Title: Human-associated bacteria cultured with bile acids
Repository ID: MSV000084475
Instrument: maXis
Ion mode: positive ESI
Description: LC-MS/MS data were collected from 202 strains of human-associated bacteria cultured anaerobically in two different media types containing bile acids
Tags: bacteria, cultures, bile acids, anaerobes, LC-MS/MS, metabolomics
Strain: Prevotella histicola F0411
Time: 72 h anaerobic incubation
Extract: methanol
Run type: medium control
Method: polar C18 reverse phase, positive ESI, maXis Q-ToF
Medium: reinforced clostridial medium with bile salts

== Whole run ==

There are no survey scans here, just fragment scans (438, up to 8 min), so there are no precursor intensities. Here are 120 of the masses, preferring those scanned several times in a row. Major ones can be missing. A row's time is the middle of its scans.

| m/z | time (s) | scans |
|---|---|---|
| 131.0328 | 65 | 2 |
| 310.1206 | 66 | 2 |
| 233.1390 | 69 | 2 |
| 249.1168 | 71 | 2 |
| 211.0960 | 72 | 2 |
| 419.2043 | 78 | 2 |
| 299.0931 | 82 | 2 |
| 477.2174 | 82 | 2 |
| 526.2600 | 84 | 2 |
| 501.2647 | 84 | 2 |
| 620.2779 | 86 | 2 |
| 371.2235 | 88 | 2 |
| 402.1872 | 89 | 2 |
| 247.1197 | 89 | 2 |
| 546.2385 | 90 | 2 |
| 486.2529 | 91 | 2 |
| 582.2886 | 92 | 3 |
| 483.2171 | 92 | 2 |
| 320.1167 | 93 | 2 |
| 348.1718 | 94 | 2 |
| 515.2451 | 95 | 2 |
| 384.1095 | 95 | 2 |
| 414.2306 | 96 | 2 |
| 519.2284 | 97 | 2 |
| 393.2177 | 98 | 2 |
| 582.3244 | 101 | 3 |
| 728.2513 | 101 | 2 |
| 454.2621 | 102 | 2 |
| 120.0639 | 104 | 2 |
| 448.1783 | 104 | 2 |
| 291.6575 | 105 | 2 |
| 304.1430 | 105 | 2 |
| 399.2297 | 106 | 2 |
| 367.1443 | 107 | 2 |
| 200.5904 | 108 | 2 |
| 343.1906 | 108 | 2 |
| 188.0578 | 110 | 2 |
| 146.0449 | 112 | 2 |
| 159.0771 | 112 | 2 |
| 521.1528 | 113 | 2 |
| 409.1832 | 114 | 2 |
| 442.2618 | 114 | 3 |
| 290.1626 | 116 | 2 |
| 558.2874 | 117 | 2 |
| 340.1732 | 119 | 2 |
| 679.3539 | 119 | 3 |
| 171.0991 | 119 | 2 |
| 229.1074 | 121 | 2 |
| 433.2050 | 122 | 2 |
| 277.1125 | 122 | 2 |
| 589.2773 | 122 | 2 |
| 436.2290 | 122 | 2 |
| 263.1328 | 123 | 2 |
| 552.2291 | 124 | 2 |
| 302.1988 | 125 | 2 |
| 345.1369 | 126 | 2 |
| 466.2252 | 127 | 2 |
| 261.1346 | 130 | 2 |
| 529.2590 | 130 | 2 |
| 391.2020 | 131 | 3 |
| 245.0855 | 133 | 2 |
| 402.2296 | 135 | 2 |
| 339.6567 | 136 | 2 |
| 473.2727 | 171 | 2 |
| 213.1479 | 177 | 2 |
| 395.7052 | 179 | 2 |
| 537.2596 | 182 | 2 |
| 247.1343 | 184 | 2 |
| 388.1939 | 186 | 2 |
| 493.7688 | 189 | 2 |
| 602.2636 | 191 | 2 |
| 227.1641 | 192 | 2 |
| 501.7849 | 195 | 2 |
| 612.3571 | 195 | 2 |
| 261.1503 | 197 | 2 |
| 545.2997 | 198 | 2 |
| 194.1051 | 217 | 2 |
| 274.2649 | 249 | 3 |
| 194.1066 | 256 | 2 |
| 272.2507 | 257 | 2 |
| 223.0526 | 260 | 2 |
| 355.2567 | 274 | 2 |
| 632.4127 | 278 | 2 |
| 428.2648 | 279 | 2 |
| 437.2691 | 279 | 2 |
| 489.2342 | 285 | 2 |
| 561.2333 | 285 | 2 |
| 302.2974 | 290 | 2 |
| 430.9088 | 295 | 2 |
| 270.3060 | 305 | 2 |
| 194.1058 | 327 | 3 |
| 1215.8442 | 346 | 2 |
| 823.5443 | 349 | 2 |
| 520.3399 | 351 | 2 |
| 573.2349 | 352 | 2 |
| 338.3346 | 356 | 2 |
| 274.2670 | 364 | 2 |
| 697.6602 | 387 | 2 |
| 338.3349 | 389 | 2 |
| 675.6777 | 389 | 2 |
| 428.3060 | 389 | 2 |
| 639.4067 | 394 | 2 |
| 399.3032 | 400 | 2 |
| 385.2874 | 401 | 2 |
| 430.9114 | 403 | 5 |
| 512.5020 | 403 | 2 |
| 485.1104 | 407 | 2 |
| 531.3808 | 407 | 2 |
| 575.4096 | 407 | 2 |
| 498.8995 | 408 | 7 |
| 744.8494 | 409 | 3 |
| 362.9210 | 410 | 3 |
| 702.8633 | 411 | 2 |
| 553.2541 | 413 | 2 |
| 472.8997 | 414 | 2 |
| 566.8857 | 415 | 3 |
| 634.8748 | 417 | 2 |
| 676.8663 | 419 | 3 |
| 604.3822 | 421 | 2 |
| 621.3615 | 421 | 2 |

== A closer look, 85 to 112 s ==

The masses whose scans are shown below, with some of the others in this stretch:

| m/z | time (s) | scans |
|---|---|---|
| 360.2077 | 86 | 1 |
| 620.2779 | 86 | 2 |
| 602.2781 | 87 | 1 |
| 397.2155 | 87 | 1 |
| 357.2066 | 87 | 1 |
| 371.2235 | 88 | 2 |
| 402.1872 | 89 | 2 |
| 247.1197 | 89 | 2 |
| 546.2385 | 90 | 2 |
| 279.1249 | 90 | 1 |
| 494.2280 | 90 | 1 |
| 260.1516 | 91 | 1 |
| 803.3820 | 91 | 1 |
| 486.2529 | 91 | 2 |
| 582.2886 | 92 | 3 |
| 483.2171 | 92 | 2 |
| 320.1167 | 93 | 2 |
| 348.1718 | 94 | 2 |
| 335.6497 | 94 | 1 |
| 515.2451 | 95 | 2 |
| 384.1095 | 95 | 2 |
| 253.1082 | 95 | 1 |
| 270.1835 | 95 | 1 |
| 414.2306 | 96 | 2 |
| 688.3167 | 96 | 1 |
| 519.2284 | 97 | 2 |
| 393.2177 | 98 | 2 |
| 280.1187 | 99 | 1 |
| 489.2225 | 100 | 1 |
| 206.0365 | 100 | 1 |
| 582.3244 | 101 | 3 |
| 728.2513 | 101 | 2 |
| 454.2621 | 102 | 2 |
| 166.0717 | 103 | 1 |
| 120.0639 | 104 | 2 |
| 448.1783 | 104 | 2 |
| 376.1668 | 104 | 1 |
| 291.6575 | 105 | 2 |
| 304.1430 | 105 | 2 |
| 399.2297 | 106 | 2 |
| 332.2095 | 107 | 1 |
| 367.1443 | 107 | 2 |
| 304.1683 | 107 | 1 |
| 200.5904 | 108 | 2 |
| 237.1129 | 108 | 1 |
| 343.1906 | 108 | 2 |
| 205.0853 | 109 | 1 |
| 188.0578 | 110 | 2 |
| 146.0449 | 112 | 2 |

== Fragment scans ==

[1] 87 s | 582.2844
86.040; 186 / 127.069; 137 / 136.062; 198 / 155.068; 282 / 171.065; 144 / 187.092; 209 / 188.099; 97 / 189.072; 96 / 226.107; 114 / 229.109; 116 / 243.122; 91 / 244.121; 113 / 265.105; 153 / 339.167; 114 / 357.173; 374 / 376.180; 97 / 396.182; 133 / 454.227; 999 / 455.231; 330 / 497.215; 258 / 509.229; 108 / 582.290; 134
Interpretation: Tentative composition C25H40N7O9+. This scan alone may not settle the call. Estimated probability 0.59.
Fragment ions: 582.290 = C25H40N7O9+ (precursor); 497.215 = C24H29N6O6+; 454.227 = C15H32N7O9+; 376.180 = C9H26N7O9+; 357.173 = C10H25N6O8+; 265.105 = C10H13N6O3+; 244.121 = C14H16N2O2+•; 243.122 = C12H19O5+; 226.107 = C11H16NO4+; 171.065 = C8H11O4+; 136.062 = C5H6N5+

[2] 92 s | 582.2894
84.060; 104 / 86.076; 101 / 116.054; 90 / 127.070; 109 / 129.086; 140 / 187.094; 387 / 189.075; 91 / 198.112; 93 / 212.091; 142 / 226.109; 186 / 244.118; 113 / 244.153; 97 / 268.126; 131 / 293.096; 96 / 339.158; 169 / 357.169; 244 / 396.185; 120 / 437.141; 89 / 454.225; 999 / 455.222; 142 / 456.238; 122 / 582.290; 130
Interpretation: Likely formula C25H39N7O9 ([M+H]+, ion C25H40N7O9+). This scan alone may not settle the call. Estimated probability 0.70.
Fragment ions: 582.290 = C25H40N7O9+ (precursor); 456.238 = C22H30N7O4+; 455.222 = C19H31N6O7+; 454.225 = C15H32N7O9+; 437.141 = C17H21N6O8+; 396.185 = C12H26N7O8+; 268.126 = C7H18N5O6+; 212.091 = C10H14NO4+; 198.112 = C10H16NO3+; 189.075 = C8H13O5+
Ranked candidates for C25H39N7O9 [M+H]+: CC(N)C(=O)NCC(=O)N1CCCC1C(=O)N1CC(O)CC1C(=O)NCC(=O)N1CCCC1C(=O)NC(C)C(=O)O (in silico) (0.10); other (0.90)

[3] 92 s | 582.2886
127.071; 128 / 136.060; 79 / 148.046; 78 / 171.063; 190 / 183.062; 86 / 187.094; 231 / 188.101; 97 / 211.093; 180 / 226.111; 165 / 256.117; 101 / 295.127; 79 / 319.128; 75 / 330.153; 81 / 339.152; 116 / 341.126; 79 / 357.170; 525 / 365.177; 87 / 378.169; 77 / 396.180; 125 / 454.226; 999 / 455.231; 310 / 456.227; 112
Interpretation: Tentative composition C25H40N7O9+. This scan alone may not settle the call. Estimated probability 0.72.
Fragment ions: 454.226 = C15H32N7O9+; 365.177 = C12H25N6O7+; 339.152 = C11H23N4O8+; 256.117 = C12H18NO5+; 226.111 = C14H14N2O+•; 136.060 = C4H10NO4+
Ranked candidates for C25H39N7O9 [M+H]+: CC(N)C(=O)NCC(=O)N1CCCC1C(=O)N1CC(O)CC1C(=O)NCC(=O)N1CCCC1C(=O)NC(C)C(=O)O (in silico) (0.10); other (0.90)

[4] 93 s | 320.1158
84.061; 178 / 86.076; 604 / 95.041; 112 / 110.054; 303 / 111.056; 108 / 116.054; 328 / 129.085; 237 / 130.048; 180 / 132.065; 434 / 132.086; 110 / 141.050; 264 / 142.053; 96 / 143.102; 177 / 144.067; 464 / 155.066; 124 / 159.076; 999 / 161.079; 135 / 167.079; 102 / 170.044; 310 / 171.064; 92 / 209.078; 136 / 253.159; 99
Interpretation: Small ions: 132.065 C5H10NO3+. No confident formula. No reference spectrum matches.

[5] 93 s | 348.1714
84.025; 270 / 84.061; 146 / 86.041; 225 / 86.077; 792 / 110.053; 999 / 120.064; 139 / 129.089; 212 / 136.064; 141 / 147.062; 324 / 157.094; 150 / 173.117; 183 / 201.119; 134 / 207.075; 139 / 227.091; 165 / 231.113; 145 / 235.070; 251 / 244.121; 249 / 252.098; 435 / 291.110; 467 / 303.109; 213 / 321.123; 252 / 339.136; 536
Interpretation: No confident formula. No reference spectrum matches.

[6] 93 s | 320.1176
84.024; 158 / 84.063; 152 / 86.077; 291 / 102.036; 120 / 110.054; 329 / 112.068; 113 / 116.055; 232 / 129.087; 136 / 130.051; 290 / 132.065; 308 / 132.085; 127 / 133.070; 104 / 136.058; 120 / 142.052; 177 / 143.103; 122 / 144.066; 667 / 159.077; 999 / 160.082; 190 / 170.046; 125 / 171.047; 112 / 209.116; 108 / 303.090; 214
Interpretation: Mass differences fit NH3 to 303.090. Small ions: 144.066 C6H10NO3+, 132.065 C5H10NO3+. No confident formula. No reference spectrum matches.

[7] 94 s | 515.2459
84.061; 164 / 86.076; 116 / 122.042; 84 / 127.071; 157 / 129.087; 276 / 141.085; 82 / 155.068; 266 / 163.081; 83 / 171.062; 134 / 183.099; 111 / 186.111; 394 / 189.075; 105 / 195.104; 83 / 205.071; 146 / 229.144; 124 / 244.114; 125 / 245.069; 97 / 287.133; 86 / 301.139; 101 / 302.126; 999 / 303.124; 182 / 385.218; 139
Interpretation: Likely formula C21H34N6O9 ([M+H]+, ion C21H35N6O9+). This scan alone may not settle the call. Estimated probability 0.73.
Fragment ions: 303.124 = C17H19O5+; 302.126 = C16H18N2O4+•; 301.139 = C13H21N2O6+; 244.114 = C6H18N3O7+; 189.075 = C8H13O5+

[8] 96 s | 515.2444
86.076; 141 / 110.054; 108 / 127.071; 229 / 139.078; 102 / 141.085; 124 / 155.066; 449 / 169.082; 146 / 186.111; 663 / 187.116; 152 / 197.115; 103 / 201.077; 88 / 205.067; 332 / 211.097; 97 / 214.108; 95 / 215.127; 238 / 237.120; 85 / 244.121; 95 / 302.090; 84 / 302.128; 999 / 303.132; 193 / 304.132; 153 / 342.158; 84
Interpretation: Tentative composition C21H35N6O9+. This scan alone may not settle the call. Estimated probability 0.70.
Fragment ions: 302.128 = C16H18N2O4+•; 237.120 = C7H17N4O5+; 215.127 = C11H19O4+; 201.077 = C10H9N4O+; 197.115 = C7H13N6O+; 169.082 = C4H13N2O5+; 155.066 = C3H11N2O5+

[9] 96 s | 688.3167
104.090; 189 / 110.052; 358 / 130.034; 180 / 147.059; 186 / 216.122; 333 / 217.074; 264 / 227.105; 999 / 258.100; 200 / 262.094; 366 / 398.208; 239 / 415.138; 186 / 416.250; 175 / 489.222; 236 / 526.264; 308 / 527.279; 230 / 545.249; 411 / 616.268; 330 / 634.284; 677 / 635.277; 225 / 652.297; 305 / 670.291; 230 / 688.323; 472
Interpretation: Mass differences fit 2 H2O to 652.297, 3 H2O to 634.284, C6H10O5 to 526.264. No confident formula. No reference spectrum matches.

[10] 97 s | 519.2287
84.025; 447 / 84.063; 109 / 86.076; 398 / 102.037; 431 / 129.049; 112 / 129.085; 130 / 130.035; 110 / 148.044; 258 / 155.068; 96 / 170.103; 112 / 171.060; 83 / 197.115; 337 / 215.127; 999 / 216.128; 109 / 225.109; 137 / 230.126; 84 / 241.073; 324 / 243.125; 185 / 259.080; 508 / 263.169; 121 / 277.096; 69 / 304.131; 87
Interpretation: Likely formula C21H34N4O11 ([M+H]+, ion C21H35N4O11+). Estimated probability 0.88. Likely class: Polypeptides. This scan alone may not settle the call.
Fragment ions: 277.096 = C17H13N2O2+; 259.080 = C11H15O7+; 243.125 = C13H15N4O+; 241.073 = C12H9N4O2+; 225.109 = C7H17N2O6+; 215.127 = C11H19O4+; 197.115 = C9H15N3O2+•
Ranked candidates for C21H34N4O11 [M+H]+: CC(C)CC(NC(=O)C(N)CCC(=O)O)C(=O)NC(CCC(=O)O)C(=O)NC(CCC(=O)O)C(=O)O (in silico) (0.07); CCC(C)C(NC(=O)C(N)CCC(=O)O)C(=O)NC(CCC(=O)O)C(=O)NC(CCC(=O)O)C(=O)O (in silico) (0.03); other (0.90)

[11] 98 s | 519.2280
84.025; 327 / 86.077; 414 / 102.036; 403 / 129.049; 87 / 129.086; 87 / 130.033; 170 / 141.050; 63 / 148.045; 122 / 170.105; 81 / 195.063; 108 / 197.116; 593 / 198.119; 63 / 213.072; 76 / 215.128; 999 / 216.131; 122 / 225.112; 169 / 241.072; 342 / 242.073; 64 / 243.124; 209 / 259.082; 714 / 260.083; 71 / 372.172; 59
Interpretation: Tentative composition C21H35N4O11+. This scan alone may not settle the call. Estimated probability 0.69.
Fragment ions: 241.072 = C12H9N4O2+; 213.072 = C5H13N2O7+; 195.063 = C8H9N3O3+•; 141.050 = C2H9N2O5+

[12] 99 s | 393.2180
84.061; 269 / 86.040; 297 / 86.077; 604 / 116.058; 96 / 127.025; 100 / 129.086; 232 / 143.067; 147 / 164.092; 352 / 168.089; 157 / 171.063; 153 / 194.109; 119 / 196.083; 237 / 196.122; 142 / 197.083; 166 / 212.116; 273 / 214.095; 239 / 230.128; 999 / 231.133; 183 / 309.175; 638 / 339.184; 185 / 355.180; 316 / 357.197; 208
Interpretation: Mass differences fit 2 H2O to 357.197. No confident formula. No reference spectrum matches.

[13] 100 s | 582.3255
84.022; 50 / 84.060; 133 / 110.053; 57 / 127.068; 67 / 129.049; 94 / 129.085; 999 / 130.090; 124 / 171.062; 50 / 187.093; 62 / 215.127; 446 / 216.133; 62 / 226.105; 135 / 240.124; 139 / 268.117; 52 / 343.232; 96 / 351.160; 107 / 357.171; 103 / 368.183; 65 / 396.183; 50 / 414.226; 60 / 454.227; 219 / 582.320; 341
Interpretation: Tentative composition C26H44N7O8+. This scan alone may not settle the call.

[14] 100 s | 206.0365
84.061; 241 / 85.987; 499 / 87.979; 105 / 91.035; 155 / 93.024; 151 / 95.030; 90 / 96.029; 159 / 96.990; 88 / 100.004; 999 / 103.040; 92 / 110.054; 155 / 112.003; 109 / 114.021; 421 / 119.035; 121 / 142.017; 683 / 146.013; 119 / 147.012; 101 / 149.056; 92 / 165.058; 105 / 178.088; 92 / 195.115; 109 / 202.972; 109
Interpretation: No confident formula. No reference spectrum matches.

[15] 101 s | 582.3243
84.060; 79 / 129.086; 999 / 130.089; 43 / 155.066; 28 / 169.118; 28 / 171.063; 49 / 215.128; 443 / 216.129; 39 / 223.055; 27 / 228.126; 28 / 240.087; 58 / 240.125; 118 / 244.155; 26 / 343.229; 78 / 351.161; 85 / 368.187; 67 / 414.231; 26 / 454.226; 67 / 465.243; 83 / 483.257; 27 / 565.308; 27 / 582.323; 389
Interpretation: Ion formula C26H44N7O8+; adduct and structure open. This scan alone may not settle the call.

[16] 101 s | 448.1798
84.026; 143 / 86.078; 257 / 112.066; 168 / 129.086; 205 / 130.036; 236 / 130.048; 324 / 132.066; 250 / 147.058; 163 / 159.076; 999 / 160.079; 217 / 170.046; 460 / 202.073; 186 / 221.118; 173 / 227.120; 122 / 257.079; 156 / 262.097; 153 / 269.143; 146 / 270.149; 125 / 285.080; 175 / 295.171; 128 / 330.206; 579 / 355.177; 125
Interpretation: Tentative composition C20H26N5O7+. This scan alone may not settle the call. Estimated probability 0.57.
Fragment ions: 355.177 = C19H23N4O3+ (CH3NO4 lost); 330.206 = C18H26N4O2+•; 270.149 = C17H20NO2+; 221.118 = C13H17O3+; 159.076 = C6H11N2O3+; 132.066 = C5H10NO3+
Ranked candidates for C20H25N5O7 [M+H]+: NC(=O)CCC(NC(=O)C(CC(=O)O)NC(=O)C(N)Cc1c[nH]c2ccccc12)C(=O)O (0.12); NC(=O)CC(NC(=O)C(CCC(=O)O)NC(=O)C(N)Cc1c[nH]c2ccccc12)C(=O)O (0.09); other (0.79)

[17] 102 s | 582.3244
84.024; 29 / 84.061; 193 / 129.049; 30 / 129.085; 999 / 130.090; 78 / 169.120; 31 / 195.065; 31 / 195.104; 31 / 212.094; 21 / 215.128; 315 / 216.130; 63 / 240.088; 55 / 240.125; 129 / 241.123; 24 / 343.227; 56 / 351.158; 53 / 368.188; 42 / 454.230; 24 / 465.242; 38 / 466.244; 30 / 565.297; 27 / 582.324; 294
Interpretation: Ion formula C26H44N7O8+; adduct and structure open. This scan alone may not settle the call.

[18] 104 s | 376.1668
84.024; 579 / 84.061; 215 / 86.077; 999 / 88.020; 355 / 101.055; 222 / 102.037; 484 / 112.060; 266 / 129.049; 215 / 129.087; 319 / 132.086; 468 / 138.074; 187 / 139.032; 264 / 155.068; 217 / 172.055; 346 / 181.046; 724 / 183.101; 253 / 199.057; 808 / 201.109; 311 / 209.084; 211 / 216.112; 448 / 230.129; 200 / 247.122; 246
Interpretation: Tentative composition C19H23FN3O4+. This scan alone may not settle the call.

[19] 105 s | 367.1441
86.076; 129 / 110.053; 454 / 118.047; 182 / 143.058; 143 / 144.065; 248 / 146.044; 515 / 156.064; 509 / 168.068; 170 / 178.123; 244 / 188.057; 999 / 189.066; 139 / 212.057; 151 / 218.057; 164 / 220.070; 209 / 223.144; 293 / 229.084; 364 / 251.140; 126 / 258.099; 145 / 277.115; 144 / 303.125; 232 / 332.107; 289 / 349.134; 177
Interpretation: Mass differences fit H2O to 349.134, H2O + NH3 to 332.107. Small ions: 144.065 C6H10NO3+. No confident formula. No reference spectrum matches.

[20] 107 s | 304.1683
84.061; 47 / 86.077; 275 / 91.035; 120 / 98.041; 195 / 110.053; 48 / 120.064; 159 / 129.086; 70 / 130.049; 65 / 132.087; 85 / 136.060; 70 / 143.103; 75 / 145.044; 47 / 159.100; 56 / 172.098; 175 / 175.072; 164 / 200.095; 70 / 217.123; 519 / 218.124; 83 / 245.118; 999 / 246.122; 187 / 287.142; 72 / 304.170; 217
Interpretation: Small ions: 130.049 C5H8NO3+. Tentative formulas, best first: C14H27NO4P+ 0.11. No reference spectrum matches.

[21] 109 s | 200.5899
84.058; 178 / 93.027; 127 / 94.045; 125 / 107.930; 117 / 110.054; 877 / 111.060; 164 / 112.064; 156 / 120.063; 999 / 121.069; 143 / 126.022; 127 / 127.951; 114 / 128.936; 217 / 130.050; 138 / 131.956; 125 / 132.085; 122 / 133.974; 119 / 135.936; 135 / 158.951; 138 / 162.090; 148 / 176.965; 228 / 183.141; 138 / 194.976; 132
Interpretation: No confident formula. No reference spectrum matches.

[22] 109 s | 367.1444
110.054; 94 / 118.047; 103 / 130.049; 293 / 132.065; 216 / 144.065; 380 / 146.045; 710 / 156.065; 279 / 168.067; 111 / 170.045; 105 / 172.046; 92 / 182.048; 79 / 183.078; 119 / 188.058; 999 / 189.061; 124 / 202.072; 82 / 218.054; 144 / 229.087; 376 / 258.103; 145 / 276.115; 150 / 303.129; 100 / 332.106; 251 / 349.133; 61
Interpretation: Mass differences fit H2O + NH3 to 332.106, CH2O2 + H2O to 303.129. Small ions: 144.065 C6H10NO3+, 132.065 C5H10NO3+, 130.049 C5H8NO3+. No confident formula. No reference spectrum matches.

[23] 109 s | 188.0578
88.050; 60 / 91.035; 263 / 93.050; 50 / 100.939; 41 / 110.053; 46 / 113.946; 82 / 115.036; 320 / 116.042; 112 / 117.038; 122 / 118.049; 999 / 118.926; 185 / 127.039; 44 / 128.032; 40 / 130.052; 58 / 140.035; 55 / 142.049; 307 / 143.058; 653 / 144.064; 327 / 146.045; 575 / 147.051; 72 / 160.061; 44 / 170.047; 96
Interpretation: Tentative composition C8H6N5O+. May be an in-source fragment. Some main peaks are unassigned, so the spectrum may be mixed.

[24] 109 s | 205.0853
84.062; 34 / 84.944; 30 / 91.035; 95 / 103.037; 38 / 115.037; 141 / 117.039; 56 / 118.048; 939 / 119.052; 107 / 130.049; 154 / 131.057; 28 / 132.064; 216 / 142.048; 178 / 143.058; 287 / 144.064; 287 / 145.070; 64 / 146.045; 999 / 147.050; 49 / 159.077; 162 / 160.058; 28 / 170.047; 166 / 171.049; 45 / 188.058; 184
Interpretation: Mass differences fit NH3 to 188.058, H2O + NH3 to 170.047. No confident formula. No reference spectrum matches.

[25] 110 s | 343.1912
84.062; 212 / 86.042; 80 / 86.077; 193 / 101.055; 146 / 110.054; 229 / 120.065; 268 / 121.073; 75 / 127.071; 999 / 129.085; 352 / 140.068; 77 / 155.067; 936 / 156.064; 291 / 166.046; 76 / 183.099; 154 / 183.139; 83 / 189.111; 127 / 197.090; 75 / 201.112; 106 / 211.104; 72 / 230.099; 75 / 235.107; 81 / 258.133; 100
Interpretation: Tentative composition C21H27O4+. Some main peaks are unassigned, so the spectrum may be mixed.

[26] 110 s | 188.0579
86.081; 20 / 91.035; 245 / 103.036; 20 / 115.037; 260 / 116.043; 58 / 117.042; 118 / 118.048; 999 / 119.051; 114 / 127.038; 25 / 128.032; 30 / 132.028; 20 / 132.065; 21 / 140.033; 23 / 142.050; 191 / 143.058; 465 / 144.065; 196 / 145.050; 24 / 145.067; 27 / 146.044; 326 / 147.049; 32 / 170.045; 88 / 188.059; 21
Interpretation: No confident formula. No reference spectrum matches.

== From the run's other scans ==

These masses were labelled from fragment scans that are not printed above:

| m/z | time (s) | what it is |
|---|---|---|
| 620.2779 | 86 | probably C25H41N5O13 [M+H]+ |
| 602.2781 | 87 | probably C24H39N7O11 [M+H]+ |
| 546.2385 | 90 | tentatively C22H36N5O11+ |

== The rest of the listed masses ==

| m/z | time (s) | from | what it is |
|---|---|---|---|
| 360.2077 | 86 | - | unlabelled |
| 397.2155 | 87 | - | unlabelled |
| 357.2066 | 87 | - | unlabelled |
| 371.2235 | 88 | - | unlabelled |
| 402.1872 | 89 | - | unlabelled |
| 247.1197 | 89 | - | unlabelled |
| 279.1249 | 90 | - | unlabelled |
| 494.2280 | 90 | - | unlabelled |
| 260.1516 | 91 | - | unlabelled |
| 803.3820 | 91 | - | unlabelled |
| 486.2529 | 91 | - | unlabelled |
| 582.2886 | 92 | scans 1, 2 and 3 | probably C25H39N7O9 [M+H]+ |
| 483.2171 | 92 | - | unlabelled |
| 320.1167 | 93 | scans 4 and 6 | unlabelled |
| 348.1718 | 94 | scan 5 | unlabelled |
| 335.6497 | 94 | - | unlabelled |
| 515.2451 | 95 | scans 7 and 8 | probably C21H34N6O9 [M+H]+ |
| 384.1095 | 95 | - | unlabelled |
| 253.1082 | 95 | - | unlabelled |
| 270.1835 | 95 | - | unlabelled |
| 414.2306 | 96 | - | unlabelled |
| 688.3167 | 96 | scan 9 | unlabelled |
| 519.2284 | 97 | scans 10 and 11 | probably C21H34N4O11 [M+H]+ |
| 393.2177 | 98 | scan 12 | unlabelled |
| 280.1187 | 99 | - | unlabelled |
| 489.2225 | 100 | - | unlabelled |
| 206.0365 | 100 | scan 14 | unlabelled |
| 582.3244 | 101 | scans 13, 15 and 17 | tentatively C26H44N7O8+ |
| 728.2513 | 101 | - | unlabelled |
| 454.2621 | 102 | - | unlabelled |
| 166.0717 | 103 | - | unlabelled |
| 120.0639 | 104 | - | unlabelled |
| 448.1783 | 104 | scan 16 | tentatively C20H26N5O7+ |
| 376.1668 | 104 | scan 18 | tentatively C19H23FN3O4+ |
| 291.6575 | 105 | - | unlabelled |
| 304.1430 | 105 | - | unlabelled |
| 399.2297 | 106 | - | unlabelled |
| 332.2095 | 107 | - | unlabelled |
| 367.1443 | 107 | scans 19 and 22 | unlabelled |
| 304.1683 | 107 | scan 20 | unlabelled |
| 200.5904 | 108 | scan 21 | unlabelled |
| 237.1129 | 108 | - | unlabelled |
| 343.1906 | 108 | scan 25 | tentatively C21H27O4+ (the spectrum may be mixed) |
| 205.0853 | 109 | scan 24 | unlabelled |
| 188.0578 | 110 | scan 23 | tentatively C8H6N5O+ (the spectrum may be mixed) |
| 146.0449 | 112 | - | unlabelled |